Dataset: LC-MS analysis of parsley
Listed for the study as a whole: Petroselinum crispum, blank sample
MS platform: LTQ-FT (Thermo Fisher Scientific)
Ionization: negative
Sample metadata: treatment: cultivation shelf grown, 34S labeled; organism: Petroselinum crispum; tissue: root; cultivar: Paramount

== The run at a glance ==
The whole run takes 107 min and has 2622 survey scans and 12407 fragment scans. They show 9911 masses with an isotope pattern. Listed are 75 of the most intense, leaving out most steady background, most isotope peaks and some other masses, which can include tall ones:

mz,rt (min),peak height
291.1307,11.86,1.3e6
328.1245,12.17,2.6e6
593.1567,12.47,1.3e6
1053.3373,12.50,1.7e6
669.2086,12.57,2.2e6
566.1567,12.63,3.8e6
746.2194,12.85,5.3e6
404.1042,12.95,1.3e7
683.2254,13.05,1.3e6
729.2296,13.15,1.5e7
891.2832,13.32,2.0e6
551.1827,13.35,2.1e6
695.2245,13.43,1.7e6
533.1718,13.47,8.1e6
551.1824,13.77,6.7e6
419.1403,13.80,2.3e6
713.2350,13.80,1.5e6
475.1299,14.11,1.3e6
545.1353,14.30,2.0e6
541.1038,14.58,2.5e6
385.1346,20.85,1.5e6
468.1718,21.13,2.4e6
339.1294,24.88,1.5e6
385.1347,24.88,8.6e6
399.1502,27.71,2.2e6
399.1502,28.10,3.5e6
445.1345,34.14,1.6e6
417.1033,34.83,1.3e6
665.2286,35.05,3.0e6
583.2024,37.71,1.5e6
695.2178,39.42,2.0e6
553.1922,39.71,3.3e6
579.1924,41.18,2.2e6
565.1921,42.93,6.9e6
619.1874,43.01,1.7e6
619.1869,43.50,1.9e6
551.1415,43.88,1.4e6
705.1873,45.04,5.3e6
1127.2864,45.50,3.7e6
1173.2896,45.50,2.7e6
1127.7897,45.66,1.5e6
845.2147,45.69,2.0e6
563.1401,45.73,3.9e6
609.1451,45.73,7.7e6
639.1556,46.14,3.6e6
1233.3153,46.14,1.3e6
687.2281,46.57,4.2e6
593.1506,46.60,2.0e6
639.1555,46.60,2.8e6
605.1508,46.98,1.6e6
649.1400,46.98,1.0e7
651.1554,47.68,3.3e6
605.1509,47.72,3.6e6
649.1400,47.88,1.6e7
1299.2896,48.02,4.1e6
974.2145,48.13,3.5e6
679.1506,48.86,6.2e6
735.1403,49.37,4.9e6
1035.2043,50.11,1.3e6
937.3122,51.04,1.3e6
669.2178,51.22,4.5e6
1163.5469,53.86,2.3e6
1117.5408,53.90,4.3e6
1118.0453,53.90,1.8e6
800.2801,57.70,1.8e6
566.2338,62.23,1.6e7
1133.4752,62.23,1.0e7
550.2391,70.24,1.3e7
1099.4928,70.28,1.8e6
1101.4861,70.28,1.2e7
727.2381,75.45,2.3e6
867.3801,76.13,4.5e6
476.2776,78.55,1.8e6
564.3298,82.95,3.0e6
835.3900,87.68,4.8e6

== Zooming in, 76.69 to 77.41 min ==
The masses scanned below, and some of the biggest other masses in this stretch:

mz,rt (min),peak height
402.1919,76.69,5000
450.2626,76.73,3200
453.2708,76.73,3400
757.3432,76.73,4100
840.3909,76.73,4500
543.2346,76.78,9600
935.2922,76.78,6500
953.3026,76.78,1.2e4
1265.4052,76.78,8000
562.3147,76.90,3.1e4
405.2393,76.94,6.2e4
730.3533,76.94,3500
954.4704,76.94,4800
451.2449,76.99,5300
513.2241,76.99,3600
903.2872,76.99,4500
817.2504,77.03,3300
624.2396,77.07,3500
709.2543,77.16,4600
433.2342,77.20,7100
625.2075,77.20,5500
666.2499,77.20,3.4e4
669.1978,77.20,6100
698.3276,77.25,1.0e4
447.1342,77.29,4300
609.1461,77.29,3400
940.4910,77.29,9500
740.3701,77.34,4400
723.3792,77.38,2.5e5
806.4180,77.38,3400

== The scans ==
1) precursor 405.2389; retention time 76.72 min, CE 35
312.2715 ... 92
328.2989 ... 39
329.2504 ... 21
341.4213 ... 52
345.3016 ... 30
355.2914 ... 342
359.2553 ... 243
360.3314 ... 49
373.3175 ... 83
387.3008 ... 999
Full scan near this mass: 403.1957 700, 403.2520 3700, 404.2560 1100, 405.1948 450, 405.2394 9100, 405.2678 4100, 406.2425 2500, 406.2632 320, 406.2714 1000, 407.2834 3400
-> The ion is C22H33N2O5-. This scan alone may not settle the call. Some main peaks are unassigned, so the spectrum may be mixed.

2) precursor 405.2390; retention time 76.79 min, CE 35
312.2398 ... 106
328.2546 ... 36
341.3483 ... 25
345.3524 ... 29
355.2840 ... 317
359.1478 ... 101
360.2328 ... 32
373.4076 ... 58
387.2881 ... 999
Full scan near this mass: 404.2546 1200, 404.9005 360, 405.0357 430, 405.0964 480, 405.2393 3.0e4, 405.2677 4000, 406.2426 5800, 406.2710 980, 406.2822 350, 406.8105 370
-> The ion is C22H33N2O5-. This scan alone may not settle the call. Some main peaks are unassigned, so the spectrum may be mixed.

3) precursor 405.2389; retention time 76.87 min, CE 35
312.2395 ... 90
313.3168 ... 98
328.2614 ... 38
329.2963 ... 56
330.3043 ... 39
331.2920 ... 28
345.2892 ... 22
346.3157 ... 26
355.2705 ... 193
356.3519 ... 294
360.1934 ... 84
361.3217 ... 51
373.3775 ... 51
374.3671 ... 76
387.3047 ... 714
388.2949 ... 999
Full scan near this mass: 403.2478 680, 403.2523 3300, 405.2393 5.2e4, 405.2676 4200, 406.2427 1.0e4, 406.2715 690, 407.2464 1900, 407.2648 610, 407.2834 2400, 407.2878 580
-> The ion is C22H33N2O5-. This scan alone may not settle the call. Some main peaks are unassigned, so the spectrum may be mixed.

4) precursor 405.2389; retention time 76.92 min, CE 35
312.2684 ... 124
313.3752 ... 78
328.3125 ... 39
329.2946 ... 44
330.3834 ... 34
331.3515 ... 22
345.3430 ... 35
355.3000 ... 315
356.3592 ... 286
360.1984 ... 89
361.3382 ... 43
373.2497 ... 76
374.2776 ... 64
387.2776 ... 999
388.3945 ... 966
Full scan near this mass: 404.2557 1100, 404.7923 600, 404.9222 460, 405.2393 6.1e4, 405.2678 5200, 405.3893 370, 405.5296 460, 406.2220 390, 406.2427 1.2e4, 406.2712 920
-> The ion is C22H33N2O5-. This scan alone may not settle the call. Some main peaks are unassigned, so the spectrum may be mixed.

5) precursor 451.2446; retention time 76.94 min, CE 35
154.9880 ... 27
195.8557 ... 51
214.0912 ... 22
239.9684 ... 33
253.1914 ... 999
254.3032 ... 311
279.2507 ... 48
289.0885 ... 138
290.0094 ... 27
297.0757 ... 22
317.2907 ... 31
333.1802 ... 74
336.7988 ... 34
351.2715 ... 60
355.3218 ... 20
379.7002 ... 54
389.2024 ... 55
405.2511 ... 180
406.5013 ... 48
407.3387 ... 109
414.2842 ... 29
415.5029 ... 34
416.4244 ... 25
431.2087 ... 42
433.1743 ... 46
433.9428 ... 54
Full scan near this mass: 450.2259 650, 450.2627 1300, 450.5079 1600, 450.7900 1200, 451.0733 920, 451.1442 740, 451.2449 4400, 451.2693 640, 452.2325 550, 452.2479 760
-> Ion formula probably C23H35N2O7-. This ion alone may not settle the call. Estimated probability 0.71. The spectrum may be mixed.
Peaks: 253.1914 C14H25N2O2-

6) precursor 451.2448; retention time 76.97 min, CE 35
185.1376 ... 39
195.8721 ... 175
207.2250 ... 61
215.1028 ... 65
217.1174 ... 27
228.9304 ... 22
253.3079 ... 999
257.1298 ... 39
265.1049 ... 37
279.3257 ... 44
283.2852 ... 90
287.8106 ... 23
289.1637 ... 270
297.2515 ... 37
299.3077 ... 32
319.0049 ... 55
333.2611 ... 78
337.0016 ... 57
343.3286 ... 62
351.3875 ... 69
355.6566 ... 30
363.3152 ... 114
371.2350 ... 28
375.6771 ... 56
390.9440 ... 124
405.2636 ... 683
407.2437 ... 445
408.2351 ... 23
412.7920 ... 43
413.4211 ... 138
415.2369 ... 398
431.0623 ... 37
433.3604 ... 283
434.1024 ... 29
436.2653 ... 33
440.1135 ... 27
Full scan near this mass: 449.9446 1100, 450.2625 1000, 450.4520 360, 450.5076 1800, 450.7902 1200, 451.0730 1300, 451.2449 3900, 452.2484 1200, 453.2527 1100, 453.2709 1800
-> Ion formula probably C23H35N2O7-. This ion alone may not settle the call. Some main peaks are unassigned, so the spectrum may be mixed. The spectrum may be mixed.

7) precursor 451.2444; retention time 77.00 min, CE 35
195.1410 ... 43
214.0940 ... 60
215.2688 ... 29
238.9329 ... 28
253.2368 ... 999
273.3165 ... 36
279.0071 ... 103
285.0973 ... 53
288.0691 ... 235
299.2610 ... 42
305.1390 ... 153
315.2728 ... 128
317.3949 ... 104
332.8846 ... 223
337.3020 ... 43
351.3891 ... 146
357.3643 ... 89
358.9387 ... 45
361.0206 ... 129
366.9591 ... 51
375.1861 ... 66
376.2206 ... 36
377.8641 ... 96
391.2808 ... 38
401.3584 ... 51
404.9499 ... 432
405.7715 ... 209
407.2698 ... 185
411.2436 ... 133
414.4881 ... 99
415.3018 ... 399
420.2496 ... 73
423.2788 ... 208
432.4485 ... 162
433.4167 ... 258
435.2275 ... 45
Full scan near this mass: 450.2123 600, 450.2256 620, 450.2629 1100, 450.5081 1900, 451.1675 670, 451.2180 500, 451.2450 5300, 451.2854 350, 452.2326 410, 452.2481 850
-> Ion formula probably C23H35N2O7-. This ion alone may not settle the call. Some main peaks are unassigned, so the spectrum may be mixed.

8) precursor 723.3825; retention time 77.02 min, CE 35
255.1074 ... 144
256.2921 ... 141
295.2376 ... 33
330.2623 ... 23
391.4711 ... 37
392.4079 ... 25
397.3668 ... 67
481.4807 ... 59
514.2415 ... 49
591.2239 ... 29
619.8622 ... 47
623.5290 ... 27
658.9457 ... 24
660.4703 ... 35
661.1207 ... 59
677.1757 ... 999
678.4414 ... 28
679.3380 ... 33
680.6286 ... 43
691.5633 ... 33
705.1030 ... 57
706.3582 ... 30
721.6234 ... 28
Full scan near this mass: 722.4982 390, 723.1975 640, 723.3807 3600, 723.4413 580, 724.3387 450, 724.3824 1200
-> Ion formula probably C34H59O16-. This scan alone may not settle the call. Some main peaks are unassigned, so the spectrum may be mixed.

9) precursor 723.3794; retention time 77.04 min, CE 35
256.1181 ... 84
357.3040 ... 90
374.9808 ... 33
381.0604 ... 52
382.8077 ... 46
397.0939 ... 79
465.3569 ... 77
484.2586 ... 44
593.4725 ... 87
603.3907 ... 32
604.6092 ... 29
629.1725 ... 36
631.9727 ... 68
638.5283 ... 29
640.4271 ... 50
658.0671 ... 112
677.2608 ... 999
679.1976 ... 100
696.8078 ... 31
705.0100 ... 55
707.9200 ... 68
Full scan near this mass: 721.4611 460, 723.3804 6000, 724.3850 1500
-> Ion formula probably C34H59O16-. This scan alone may not settle the call. Some main peaks are unassigned, so the spectrum may be mixed.

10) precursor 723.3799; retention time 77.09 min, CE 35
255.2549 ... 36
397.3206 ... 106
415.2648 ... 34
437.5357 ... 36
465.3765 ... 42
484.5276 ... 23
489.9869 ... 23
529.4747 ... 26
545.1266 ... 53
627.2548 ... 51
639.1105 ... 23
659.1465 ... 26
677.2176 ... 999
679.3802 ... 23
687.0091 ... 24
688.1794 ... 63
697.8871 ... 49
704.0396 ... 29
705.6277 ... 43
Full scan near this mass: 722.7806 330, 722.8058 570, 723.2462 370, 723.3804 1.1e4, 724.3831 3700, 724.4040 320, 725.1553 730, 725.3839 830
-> Ion formula probably C34H59O16-. This scan alone may not settle the call. Some main peaks are unassigned, so the spectrum may be mixed.

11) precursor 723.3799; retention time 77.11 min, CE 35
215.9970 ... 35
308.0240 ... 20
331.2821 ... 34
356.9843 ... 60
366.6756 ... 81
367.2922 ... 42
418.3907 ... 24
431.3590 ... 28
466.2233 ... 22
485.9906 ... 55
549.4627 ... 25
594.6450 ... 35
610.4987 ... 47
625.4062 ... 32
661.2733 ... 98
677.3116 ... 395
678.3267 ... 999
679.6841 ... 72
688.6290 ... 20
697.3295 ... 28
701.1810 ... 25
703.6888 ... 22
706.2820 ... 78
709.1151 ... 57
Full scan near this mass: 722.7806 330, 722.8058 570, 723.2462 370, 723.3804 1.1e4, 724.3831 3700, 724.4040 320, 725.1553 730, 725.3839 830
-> Ion formula probably C34H59O16-. This scan alone may not settle the call. Some main peaks are unassigned, so the spectrum may be mixed.

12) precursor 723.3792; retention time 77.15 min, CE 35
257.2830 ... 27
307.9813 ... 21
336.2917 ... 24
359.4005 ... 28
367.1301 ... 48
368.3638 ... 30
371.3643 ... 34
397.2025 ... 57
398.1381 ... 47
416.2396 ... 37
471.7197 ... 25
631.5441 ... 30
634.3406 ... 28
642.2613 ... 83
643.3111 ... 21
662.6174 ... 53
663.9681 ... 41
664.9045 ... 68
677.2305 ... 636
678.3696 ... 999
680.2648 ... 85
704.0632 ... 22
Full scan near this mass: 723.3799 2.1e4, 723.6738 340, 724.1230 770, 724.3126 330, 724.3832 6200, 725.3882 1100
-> Ion formula probably C34H59O16-. This scan alone may not settle the call. Some main peaks are unassigned, so the spectrum may be mixed.

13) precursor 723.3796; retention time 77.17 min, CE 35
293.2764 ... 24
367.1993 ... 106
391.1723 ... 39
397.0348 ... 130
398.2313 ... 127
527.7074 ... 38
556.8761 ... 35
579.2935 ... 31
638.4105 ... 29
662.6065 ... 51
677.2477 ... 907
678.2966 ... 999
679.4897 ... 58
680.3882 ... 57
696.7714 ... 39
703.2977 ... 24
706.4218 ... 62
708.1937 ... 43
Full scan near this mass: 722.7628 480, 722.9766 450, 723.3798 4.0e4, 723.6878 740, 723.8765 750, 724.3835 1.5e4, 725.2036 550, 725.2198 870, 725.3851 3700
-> Ion formula probably C34H59O16-. This scan alone may not settle the call. Some main peaks are unassigned, so the spectrum may be mixed.

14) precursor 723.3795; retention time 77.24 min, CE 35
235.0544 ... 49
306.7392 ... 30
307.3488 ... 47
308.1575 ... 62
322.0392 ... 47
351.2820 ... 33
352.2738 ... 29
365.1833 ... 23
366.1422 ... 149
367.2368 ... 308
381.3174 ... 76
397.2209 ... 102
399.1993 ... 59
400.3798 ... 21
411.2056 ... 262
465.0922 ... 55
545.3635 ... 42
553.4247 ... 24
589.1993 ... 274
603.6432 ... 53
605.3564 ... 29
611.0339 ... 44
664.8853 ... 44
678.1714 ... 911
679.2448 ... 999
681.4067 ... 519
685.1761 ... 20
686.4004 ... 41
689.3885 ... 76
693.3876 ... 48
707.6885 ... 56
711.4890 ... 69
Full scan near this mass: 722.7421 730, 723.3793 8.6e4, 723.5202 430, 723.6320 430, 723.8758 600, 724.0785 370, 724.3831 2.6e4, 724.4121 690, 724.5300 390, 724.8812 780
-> Ion formula probably C34H59O16-. This scan alone may not settle the call. Some main peaks are unassigned, so the spectrum may be mixed.

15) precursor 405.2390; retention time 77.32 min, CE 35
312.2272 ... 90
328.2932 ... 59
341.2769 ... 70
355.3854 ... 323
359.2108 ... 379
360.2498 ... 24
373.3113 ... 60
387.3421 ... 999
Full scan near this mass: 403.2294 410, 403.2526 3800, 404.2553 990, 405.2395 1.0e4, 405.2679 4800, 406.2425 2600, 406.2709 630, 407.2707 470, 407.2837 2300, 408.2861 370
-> The ion is C22H33N2O5-. This scan alone may not settle the call. Some main peaks are unassigned, so the spectrum may be mixed.

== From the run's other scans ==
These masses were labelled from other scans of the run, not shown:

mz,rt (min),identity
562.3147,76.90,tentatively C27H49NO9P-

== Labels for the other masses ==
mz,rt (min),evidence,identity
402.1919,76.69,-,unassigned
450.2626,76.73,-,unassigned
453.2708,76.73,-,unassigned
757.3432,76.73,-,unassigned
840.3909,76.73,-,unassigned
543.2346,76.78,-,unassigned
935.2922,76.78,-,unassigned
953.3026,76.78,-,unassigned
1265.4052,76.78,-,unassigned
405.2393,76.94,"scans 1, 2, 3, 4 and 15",probably C22H33N2O5- (the spectrum may be mixed)
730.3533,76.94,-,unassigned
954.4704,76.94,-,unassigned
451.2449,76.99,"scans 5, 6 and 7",tentatively C23H35N2O7- (the spectrum may be mixed)
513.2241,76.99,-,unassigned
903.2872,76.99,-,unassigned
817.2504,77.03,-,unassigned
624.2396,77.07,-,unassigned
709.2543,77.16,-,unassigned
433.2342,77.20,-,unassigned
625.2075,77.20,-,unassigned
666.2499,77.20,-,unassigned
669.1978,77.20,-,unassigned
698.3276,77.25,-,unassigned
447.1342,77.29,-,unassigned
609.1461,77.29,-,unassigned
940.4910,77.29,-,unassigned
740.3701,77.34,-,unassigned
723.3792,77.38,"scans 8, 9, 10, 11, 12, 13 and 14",tentatively C34H59O16- (the spectrum may be mixed)
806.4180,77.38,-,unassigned